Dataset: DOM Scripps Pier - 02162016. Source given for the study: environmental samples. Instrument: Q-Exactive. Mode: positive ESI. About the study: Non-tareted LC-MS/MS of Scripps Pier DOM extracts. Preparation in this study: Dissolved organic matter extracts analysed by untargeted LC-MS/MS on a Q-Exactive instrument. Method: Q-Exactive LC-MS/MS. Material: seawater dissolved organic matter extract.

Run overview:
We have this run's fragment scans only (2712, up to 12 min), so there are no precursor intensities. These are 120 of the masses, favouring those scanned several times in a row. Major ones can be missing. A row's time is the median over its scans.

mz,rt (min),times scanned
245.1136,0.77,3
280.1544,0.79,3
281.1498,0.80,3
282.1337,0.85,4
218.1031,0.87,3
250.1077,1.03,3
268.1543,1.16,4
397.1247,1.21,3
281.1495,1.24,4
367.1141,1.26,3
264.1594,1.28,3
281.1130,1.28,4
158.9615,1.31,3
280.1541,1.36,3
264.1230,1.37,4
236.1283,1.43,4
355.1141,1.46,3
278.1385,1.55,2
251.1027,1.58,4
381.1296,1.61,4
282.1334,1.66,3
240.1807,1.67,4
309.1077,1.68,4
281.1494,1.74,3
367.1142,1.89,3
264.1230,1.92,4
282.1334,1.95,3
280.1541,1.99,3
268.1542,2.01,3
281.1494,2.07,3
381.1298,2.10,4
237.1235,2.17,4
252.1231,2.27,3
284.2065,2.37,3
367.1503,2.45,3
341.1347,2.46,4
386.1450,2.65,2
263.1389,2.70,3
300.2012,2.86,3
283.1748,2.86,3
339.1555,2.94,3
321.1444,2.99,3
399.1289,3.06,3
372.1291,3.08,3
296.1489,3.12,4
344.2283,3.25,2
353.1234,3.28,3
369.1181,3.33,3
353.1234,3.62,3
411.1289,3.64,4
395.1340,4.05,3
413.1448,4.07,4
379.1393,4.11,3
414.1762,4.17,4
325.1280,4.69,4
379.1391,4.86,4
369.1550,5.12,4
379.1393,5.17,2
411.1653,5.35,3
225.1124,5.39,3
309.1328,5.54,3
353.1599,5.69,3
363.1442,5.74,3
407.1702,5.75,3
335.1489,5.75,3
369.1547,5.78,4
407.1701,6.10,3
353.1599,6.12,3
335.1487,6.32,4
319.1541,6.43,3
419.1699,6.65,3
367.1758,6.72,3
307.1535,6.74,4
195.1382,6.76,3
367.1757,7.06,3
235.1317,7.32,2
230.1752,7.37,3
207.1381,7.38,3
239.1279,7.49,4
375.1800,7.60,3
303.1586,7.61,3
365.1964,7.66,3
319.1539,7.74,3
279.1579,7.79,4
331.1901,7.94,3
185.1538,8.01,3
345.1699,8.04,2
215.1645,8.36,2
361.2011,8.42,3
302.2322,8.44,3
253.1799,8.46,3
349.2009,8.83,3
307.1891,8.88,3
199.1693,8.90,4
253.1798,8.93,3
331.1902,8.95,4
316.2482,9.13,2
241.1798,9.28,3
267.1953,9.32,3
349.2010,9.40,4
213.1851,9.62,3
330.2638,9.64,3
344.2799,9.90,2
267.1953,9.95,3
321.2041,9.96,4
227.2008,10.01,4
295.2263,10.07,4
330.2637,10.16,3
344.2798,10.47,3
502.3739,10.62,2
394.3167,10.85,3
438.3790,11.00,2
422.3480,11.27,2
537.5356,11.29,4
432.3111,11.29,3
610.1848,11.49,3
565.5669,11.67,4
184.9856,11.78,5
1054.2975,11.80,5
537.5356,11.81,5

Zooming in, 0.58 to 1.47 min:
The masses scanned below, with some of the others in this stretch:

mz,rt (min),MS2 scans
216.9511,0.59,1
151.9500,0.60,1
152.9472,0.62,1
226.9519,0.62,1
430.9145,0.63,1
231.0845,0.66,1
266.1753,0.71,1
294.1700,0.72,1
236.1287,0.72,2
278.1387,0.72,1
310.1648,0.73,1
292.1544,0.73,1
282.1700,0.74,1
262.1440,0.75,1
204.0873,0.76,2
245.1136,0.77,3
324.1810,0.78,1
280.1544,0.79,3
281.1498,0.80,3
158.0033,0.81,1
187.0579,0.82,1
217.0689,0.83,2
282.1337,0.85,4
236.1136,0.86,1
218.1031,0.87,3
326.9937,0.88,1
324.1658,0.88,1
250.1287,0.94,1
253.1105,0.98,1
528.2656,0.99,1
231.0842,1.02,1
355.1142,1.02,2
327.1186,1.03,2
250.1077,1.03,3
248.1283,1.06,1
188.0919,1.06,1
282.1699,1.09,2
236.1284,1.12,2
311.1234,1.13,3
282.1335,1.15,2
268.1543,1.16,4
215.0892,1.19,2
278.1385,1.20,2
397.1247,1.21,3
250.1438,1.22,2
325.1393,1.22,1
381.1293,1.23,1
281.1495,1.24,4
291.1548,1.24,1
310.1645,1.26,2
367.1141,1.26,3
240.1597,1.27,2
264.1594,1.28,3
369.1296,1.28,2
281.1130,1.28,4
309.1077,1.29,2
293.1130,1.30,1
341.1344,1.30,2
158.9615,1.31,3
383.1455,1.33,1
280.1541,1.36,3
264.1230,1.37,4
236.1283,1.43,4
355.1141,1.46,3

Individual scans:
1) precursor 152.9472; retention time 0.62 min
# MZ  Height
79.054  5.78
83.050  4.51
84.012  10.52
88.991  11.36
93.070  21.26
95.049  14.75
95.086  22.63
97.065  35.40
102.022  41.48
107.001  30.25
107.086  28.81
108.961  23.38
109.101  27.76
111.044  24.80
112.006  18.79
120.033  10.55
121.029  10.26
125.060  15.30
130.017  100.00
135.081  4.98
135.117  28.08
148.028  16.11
Unassigned.

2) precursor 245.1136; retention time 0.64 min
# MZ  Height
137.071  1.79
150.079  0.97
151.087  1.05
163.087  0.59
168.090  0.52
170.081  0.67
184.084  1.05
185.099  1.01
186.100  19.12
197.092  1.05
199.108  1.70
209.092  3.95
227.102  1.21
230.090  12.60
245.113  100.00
The ion is C10H17N2O5+. Likely class: Carboxylic acids and derivatives.
Assigned peaks:
  245.113 precursor
  230.090 C9H14N2O5+•
  227.102 C10H15N2O4+ loss of H2O
  209.092 C10H13N2O3+ loss of 2 H2O
  199.108 C9H15N2O3+ loss of CH2O2
  197.092 C9H13N2O3+ loss of CH4O2
  151.087 C8H11N2O+ loss of C2H6O4
  137.071 C7H9N2O+ loss of C3H8O4

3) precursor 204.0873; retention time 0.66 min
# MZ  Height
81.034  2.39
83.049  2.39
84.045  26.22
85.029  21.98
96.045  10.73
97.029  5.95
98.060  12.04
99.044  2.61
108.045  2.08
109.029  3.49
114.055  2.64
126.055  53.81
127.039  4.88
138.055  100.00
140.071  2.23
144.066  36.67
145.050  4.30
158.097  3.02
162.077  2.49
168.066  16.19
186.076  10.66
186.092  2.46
The ion is C8H14NO5+.
Assigned peaks:
  186.076 C8H12NO4+ loss of H2O
  168.066 C8H10NO3+ loss of 2 H2O
  145.050 C6H9O4+ loss of C2H5NO
  144.066 C6H10NO3+ loss of C2H4O2
  138.055 C7H8NO2+
  127.039 C6H7O3+ loss of C2H7NO2
  126.055 C6H8NO2+ loss of C2H6O3
  98.060 C5H8NO+ loss of C3H6O4
  97.029 C5H5O2+ loss of C3H9NO3
  96.045 C5H6NO+ loss of C3H8O4
  85.029 C4H5O2+ loss of C4H9NO3
  84.045 C4H6NO+ loss of C4H8O4

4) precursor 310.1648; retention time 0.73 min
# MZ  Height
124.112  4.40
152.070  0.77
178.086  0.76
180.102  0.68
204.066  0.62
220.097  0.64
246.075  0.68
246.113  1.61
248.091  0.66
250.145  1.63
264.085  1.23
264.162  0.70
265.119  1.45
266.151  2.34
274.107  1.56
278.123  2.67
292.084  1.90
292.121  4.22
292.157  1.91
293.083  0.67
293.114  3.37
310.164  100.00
Tentative composition C16H24NO5+.

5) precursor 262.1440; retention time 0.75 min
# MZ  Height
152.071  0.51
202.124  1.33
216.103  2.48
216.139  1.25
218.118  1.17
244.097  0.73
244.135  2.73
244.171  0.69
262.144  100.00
The ion is C15H20NO3+.
Assigned peaks:
  262.144 precursor
  244.135 C15H18NO2+ loss of H2O
  218.118 C13H16NO2+ loss of C2H4O
  216.139 C14H18NO+ loss of CH2O2
  216.103 C13H14NO2+ loss of C2H6O
  202.124 C13H16NO+ loss of C2H4O2
  152.071 C8H10NO2+ loss of C7H10O

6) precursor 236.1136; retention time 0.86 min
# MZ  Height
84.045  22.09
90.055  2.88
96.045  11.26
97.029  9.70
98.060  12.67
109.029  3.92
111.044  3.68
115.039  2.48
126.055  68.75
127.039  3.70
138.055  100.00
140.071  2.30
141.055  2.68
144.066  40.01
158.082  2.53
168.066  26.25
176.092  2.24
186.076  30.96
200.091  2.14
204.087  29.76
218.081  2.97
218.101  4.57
[M+H]+ of C9H17NO6; probably Methyl 2-acetamido-2-deoxy-glucopyranoside, COC1OC(CO)C(O)C(O)C1NC(C)=O or a near isomer. Likely class: Organooxygen compounds.
Assigned peaks:
  204.087 C8H14NO5+ loss of CH4O
  186.076 C8H12NO4+
  168.066 C8H10NO3+
  144.066 C6H10NO3+ loss of C3H8O3
  138.055 C7H8NO2+
  126.055 C6H8NO2+
  98.060 C5H8NO+ loss of C4H10O5
  97.029 C5H5O2+
  96.045 C5H6NO+
  84.045 C4H6NO+ loss of C5H12O5

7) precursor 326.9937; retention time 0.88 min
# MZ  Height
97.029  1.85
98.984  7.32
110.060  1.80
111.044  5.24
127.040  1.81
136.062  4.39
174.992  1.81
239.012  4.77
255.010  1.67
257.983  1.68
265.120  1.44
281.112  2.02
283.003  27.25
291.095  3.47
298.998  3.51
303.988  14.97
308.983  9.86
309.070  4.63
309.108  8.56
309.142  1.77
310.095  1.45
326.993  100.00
Tentative composition C13H9Cl2N2O4+.

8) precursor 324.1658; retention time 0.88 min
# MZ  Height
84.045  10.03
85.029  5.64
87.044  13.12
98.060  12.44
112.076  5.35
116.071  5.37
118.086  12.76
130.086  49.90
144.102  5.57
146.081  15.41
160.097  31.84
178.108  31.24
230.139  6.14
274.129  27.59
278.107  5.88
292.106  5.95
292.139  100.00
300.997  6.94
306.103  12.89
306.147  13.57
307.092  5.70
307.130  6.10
Likely formula C13H25NO8 ([M+H]+, ion C13H26NO8+). Likely class: Organooxygen compounds.
Assigned peaks:
  292.139 C12H22NO7+ loss of CH4O
  274.129 C12H20NO6+
  230.139 C11H20NO4+ loss of C2H6O4
  178.108 C7H16NO4+ loss of C6H10O4
  160.097 C7H14NO3+ loss of C6H12O5
  146.081 C6H12NO3+ loss of C7H14O5
  144.102 C7H14NO2+ loss of C6H12O6
  130.086 C6H12NO2+ loss of C7H14O6
  118.086 C5H12NO2+
  116.071 C5H10NO2+
  112.076 C6H10NO+
  98.060 C5H8NO+
  87.044 C4H7O2+
  85.029 C4H5O2+
  84.045 C4H6NO+

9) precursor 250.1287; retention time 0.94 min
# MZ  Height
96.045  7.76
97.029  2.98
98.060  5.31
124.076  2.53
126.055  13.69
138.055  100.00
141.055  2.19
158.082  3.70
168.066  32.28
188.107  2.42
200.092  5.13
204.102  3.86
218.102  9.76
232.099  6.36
Likely formula C10H19NO6 ([M+H]+, ion C10H20NO6+). Likely class: Organooxygen compounds.
Assigned peaks:
  218.102 C9H16NO5+ loss of CH4O
  200.092 C9H14NO4+
  168.066 C8H10NO3+
  138.055 C7H8NO2+
  126.055 C6H8NO2+
  98.060 C5H8NO+ loss of C5H12O5
  96.045 C5H6NO+

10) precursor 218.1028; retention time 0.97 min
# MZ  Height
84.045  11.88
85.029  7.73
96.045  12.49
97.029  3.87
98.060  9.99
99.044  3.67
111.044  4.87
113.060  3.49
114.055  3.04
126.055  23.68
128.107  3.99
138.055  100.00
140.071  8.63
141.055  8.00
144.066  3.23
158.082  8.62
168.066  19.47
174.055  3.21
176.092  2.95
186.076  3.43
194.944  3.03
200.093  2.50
Appears at about the same time as scan 6, and the two masses fit one molecule, C9H17NO6, as [M+H]+ there and [M+H-H2O]+ here. So this ion is probably C9H16NO5+.
Assigned peaks:
  168.066 C8H10NO3+
  158.082 C7H12NO3+ loss of C2H4O2
  141.055 C7H9O3+ loss of C2H7NO2
  140.071 C7H10NO2+ loss of C2H6O3
  138.055 C7H8NO2+
  126.055 C6H8NO2+ loss of C3H8O3
  111.044 C6H7O2+ loss of C3H9NO3
  98.060 C5H8NO+ loss of C4H8O4
  96.045 C5H6NO+ loss of C4H10O4
  85.029 C4H5O2+ loss of C5H11NO3
  84.045 C4H6NO+ loss of C5H10O4

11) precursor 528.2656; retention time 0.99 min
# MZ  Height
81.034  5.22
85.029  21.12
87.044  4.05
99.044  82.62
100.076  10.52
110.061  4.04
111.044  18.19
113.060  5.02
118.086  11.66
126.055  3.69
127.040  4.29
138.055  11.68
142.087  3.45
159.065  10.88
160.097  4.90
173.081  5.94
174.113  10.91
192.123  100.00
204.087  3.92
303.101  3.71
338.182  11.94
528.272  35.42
Likely formula C22H41NO13 ([M+H]+, ion C22H42NO13+). Likely class: Organooxygen compounds.
Assigned peaks:
  528.272 precursor
  338.182 C14H28NO8+ loss of C8H14O5
  192.123 C8H18NO4+
  174.113 C8H16NO3+
  173.081 C8H13O4+
  160.097 C7H14NO3+
  159.065 C7H11O4+
  138.055 C7H8NO2+
  127.040 C6H7O3+
  118.086 C5H12NO2+
  113.060 C6H9O2+
  111.044 C6H7O2+
  110.061 C6H8NO+
  100.076 C5H10NO+
  99.044 C5H7O2+
  87.044 C4H7O2+
  85.029 C4H5O2+
  81.034 C5H5O+

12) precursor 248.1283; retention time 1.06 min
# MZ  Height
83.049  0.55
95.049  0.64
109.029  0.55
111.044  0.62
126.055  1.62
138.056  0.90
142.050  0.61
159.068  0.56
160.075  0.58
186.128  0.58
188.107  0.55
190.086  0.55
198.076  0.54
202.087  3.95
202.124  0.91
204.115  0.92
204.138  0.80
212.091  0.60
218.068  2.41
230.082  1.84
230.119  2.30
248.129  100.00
The ion is C14H18NO3+.
Assigned peaks:
  248.129 precursor
  204.138 C13H18NO+ loss of CO2
  204.115 C13H16O2+•
  202.087 C12H12NO2+ loss of C2H6O
  190.086 C11H12NO2+ loss of C3H6O
  188.107 C12H14NO+ loss of C2H4O2
  186.128 C13H16N+ loss of CH2O3
  159.068 C10H9NO+•
  142.050 C6H8NO3+ loss of C8H10
  138.056 C7H8NO2+ loss of C7H10O
  126.055 C6H8NO2+ loss of C8H10O
  111.044 C6H7O2+ loss of C8H11NO
  109.029 C6H5O2+ loss of C8H13NO
  95.049 C6H7O+ loss of C8H11NO2
  83.049 C5H7O+ loss of C9H11NO2

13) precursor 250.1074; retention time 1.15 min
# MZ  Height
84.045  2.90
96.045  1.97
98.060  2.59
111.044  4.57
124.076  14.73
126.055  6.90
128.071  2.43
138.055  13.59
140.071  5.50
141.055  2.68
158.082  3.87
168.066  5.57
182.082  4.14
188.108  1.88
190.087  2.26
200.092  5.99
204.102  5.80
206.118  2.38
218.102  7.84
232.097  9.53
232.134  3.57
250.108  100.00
The ion is C13H16NO4+.
Assigned peaks:
  250.108 precursor
  232.097 C13H14NO3+ loss of H2O
  206.118 C12H16NO2+ loss of CO2
  204.102 C12H14NO2+ loss of CH2O2
  200.092 C9H14NO4+ loss of C4H2
  190.087 C11H12NO2+ loss of C2H4O2
  188.108 C12H14NO+ loss of CH2O3
  182.082 C9H12NO3+ loss of C4H4O
  168.066 C8H10NO3+ loss of C5H6O
  158.082 C7H12NO3+ loss of C6H4O
  141.055 C7H9O3+ loss of C6H7NO
  140.071 C7H10NO2+ loss of C6H6O2
  138.055 C7H8NO2+ loss of C6H8O2
  128.071 C6H10NO2+ loss of C7H6O2
  126.055 C6H8NO2+ loss of C7H8O2
  124.076 C7H10NO+ loss of C6H6O3
  111.044 C6H7O2+ loss of C7H9NO2
  98.060 C5H8NO+ loss of C8H8O3
  96.045 C5H6NO+ loss of C8H10O3
  84.045 C4H6NO+ loss of C9H10O3

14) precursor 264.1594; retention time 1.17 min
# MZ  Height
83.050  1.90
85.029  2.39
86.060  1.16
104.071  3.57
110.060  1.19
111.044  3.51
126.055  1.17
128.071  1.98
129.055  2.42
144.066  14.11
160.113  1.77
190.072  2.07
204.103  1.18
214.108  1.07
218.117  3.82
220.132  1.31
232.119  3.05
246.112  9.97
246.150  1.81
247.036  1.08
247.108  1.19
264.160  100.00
Tentative composition C15H22NO3+.
Assigned peaks:
  264.160 precursor
  246.150 C15H20NO2+ loss of H2O
  218.117 C13H16NO2+ loss of C2H6O
  204.103 C12H14NO2+ loss of C3H8O
  160.113 C11H14N+ loss of C4H8O3
  144.066 C6H10NO3+ loss of C9H12
  129.055 C6H9O3+ loss of C9H13N
  128.071 C6H10NO2+ loss of C9H12O
  126.055 C6H8NO2+ loss of C9H14O
  111.044 C6H7O2+ loss of C9H15NO
  110.060 C6H8NO+ loss of C9H14O2
  104.071 C4H10NO2+ loss of C11H12O
  86.060 C4H8NO+ loss of C11H14O2
  85.029 C4H5O2+ loss of C11H17NO
  83.050 C5H7O+ loss of C10H15NO2

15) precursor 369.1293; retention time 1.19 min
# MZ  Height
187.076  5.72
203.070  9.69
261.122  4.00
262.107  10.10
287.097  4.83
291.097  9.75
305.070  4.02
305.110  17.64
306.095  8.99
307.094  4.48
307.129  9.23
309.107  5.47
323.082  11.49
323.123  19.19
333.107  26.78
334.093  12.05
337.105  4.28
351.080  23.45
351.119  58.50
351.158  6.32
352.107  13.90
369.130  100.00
Mass differences fit H2O to 351.119, H2O + NH3 to 334.093.

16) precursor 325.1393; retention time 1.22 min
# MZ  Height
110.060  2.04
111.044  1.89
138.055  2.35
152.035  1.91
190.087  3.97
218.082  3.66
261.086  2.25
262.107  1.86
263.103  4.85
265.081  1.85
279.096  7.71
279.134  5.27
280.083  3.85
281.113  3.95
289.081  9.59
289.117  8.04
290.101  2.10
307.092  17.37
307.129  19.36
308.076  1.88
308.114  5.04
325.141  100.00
Likely formula C15H20N2O6 ([M+H]+, ion C15H21N2O6+).
Assigned peaks:
  325.141 precursor
  308.114 C15H18NO6+ loss of NH3
  307.129 C15H19N2O5+ loss of H2O
  281.113 C13H17N2O5+ loss of C2H4O
  280.083 C13H14NO6+ loss of C2H7N
  279.134 C14H19N2O4+ loss of CH2O2
  263.103 C13H15N2O4+ loss of C2H6O2
  262.107 C14H16NO4+ loss of CH5NO2
  218.082 C12H12NO3+ loss of C3H9NO3
  190.087 C11H12NO2+ loss of C4H9NO4
  152.035 C7H6NO3+ loss of C8H15NO3
  138.055 C7H8NO2+ loss of C8H13NO4
  111.044 C6H7O2+
  110.060 C6H8NO+

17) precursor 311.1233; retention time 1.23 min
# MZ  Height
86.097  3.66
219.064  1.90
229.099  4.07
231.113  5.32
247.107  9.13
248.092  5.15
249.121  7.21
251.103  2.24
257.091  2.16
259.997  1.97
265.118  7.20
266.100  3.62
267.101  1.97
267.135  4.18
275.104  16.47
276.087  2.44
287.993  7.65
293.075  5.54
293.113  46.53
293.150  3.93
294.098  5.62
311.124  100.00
Likely formula C14H18N2O6 ([M+H]+, ion C14H19N2O6+).
Assigned peaks:
  311.124 precursor
  294.098 C14H16NO6+ loss of NH3
  293.113 C14H17N2O5+ loss of H2O
  276.087 C14H14NO5+ loss of H2O + NH3
  275.104 C14H15N2O4+ loss of 2 H2O
  267.135 C13H19N2O4+ loss of CO2
  265.118 C13H17N2O4+ loss of CH2O2
  251.103 C12H15N2O4+ loss of C2H4O2
  248.092 C13H14NO4+ loss of CH5NO2
  247.107 C13H15N2O3+ loss of CH2O2 + H2O
  231.113 C13H15N2O2+ loss of CH4O4
  86.097 C5H12N+

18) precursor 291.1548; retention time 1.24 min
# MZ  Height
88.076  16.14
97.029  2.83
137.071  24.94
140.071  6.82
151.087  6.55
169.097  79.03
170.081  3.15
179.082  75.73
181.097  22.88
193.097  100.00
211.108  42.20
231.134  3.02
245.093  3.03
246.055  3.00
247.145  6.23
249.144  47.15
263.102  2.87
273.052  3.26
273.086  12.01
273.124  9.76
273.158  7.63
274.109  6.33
Likely formula C12H22N2O6 ([M+H]+, ion C12H23N2O6+).
Assigned peaks:
  249.144 C10H21N2O5+ loss of C2H2O
  211.108 C10H15N2O3+
  193.097 C10H13N2O2+
  181.097 C9H13N2O2+
  179.082 C9H11N2O2+
  169.097 C8H13N2O2+ loss of C4H10O4
  151.087 C8H11N2O+
  140.071 C7H10NO2+ loss of C5H13NO4
  137.071 C7H9N2O+
  88.076 C4H10NO+

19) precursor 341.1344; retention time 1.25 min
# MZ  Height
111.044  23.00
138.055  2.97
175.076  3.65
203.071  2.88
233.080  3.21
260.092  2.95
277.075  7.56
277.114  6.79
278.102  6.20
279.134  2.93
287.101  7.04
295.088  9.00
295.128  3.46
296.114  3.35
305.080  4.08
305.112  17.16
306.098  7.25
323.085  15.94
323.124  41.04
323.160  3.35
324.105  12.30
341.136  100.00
The ion is C15H21N2O7+.
Assigned peaks:
  341.136 precursor
  323.124 C15H19N2O6+ loss of H2O
  306.098 C15H16NO6+ loss of H2O + NH3
  305.112 C15H17N2O5+ loss of 2 H2O
  296.114 C14H18NO6+ loss of CH3NO
  295.128 C14H19N2O5+ loss of CH2O2
  287.101 C12H17NO7+•
  279.134 C14H19N2O4+ loss of CH2O3
  278.102 C14H16NO5+ loss of CH5NO2
  260.092 C14H14NO4+
  203.071 C12H11O3+ loss of C3H10N2O4
  175.076 C11H11O2+ loss of C4H10N2O5
  138.055 C7H8NO2+
  111.044 C6H7O2+

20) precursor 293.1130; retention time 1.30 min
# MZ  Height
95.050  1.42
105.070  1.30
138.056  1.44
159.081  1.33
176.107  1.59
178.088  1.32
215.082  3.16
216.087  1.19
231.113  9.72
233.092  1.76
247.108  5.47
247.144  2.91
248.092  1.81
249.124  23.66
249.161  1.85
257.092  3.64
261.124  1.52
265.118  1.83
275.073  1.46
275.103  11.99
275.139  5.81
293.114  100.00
The ion is C14H17N2O5+.
Assigned peaks:
  293.114 precursor
  275.103 C14H15N2O4+ loss of H2O
  265.118 C13H17N2O4+ loss of CO
  257.092 C14H13N2O3+ loss of 2 H2O
  249.124 C13H17N2O3+ loss of CO2
  248.092 C13H14NO4+ loss of CH3NO
  247.108 C13H15N2O3+ loss of CH2O2
  233.092 C12H13N2O3+ loss of C2H4O2
  231.113 C13H15N2O2+ loss of CH2O3
  215.082 C12H11N2O2+ loss of C2H6O3
  176.107 C11H14NO+ loss of C3H3NO4
  159.081 C11H11O+ loss of C3H6N2O4
  138.056 C7H8NO2+ loss of C7H9NO3
  105.070 C8H9+ loss of C6H8N2O5
  95.050 C6H7O+ loss of C8H10N2O4

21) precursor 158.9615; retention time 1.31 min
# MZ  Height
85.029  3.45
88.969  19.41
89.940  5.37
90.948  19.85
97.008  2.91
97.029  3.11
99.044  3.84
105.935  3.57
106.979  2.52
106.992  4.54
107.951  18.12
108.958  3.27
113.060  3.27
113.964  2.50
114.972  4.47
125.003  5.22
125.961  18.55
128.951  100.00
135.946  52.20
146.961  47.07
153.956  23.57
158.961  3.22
Reads as salt cluster ion.

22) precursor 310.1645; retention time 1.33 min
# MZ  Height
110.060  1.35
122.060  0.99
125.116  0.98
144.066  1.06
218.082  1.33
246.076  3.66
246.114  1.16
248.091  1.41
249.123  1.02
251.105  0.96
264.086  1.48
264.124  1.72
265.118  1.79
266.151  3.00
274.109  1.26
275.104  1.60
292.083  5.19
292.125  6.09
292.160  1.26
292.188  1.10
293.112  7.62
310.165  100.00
Tentative composition C16H24NO5+.

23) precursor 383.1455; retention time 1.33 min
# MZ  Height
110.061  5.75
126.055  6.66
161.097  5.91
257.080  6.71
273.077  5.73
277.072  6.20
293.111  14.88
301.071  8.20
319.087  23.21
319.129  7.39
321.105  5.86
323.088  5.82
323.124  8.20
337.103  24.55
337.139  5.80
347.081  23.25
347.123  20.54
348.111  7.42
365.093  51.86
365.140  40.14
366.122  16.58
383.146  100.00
Mass differences fit C2H6O to 337.103, C2H4O2 to 323.124, CH2O2 + H2O to 319.129. By mass alone: 126.055 C6H8NO2+, 110.061 C6H8NO+.

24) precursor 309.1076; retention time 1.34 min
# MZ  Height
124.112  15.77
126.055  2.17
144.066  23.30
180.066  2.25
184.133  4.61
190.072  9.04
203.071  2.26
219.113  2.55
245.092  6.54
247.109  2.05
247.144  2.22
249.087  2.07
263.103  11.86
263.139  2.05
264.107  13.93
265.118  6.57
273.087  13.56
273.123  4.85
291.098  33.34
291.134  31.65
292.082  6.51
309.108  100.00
The ion is C14H17N2O6+.
Assigned peaks:
  309.108 precursor
  292.082 C14H14NO6+ loss of NH3
  291.098 C14H15N2O5+ loss of H2O
  273.087 C14H13N2O4+ loss of 2 H2O
  265.118 C13H17N2O4+ loss of CO2
  263.103 C13H15N2O4+ loss of CH2O2
  249.087 C12H13N2O4+ loss of C2H4O2
  247.109 C13H15N2O3+ loss of CH2O3
  245.092 C13H13N2O3+ loss of CH2O2 + H2O
  219.113 C12H15N2O2+ loss of C2H2O4
  203.071 C12H11O3+ loss of C2H6N2O3
  190.072 C7H12NO5+ loss of C7H5NO
  180.066 C9H10NO3+ loss of C5H7NO3
  144.066 C6H10NO3+ loss of C8H7NO3
  126.055 C6H8NO2+ loss of C8H9NO4
  124.112 C8H14N+ loss of C6H3NO6

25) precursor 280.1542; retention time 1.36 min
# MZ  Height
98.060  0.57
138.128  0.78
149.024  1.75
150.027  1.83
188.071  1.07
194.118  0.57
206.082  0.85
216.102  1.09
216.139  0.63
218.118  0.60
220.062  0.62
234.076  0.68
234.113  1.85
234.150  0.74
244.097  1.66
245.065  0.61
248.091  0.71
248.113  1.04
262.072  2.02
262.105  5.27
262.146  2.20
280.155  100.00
Tentative composition C15H22NO4+.

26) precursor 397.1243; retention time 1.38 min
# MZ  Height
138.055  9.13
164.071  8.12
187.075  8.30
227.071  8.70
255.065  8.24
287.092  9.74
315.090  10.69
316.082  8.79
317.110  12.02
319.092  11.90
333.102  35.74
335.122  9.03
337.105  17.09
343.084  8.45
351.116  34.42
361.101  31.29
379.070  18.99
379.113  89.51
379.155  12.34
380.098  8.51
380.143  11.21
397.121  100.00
Mass differences fit H2O to 379.113. By mass alone: 138.055 C7H8NO2+.

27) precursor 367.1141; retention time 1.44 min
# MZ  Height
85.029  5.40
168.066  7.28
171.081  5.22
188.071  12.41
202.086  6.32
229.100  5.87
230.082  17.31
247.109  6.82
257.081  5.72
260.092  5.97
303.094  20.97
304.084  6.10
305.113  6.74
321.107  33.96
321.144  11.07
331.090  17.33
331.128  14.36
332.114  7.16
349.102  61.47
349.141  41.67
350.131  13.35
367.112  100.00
Tentative composition C16H19N2O8+. A better scan would help confirm this.

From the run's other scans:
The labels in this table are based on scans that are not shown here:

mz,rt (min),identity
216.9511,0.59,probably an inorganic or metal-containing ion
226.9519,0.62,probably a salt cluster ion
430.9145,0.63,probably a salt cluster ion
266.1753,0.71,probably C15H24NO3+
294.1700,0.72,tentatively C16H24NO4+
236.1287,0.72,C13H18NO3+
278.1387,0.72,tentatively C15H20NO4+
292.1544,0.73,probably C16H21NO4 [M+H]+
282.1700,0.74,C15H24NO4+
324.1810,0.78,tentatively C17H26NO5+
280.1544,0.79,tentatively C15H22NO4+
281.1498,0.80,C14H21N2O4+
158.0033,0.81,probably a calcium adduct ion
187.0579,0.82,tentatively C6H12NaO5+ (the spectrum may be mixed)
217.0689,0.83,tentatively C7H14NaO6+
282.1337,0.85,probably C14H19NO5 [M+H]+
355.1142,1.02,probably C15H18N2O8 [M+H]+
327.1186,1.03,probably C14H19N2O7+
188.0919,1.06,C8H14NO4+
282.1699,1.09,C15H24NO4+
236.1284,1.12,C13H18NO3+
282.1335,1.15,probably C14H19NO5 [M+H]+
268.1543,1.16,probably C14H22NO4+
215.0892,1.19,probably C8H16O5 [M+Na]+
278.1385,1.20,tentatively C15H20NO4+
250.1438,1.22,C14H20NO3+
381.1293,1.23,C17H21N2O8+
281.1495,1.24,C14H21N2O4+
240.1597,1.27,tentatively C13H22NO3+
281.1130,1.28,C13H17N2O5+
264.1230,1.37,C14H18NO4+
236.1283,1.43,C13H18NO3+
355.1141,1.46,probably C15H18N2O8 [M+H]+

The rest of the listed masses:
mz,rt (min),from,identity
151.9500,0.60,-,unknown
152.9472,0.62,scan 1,unknown
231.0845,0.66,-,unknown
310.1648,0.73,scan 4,tentatively C16H24NO5+
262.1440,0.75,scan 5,C15H20NO3+
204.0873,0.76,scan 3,C8H14NO5+
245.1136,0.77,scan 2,C10H17N2O5+
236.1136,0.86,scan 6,"likely Methyl 2-acetamido-2-deoxy-glucopyranoside or an isomer, C9H17NO6 [M+H]+"
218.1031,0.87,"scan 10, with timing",probably [M+H-H2O]+ of the molecule that gives 236.1136 (likely Methyl 2-acetamido-2-deoxy-glucopyranoside or an isomer)
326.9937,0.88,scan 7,tentatively C13H9Cl2N2O4+
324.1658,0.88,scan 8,probably C13H25NO8 [M+H]+
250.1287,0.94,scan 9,probably C10H19NO6 [M+H]+
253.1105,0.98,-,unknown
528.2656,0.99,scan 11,probably C22H41NO13 [M+H]+
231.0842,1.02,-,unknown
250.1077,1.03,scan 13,C13H16NO4+
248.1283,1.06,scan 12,C14H18NO3+
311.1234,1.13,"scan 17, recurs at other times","probably C14H18N2O6 [M+H]+ (perhaps background, or a peak's tail)"
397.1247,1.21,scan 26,unknown
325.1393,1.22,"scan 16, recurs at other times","probably C15H20N2O6 [M+H]+ (perhaps background, or a peak's tail)"
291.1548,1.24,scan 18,probably C12H22N2O6 [M+H]+
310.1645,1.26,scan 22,tentatively C16H24NO5+
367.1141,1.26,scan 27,tentatively C16H19N2O8+
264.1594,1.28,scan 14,tentatively C15H22NO3+
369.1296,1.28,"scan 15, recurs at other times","unknown (perhaps background, or a peak's tail)"
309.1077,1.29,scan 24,C14H17N2O6+
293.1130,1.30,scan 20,C14H17N2O5+
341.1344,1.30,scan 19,C15H21N2O7+
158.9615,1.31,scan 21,probably a salt cluster ion
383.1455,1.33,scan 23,unknown
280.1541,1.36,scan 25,tentatively C15H22NO4+

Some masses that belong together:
- At 0.86 min, 2 masses probably come from one molecule, likely Methyl 2-acetamido-2-deoxy-glucopyranoside or an isomer (C9H17NO6): 236.1136 [M+H]+ and 218.1031 [M+H-H2O]+.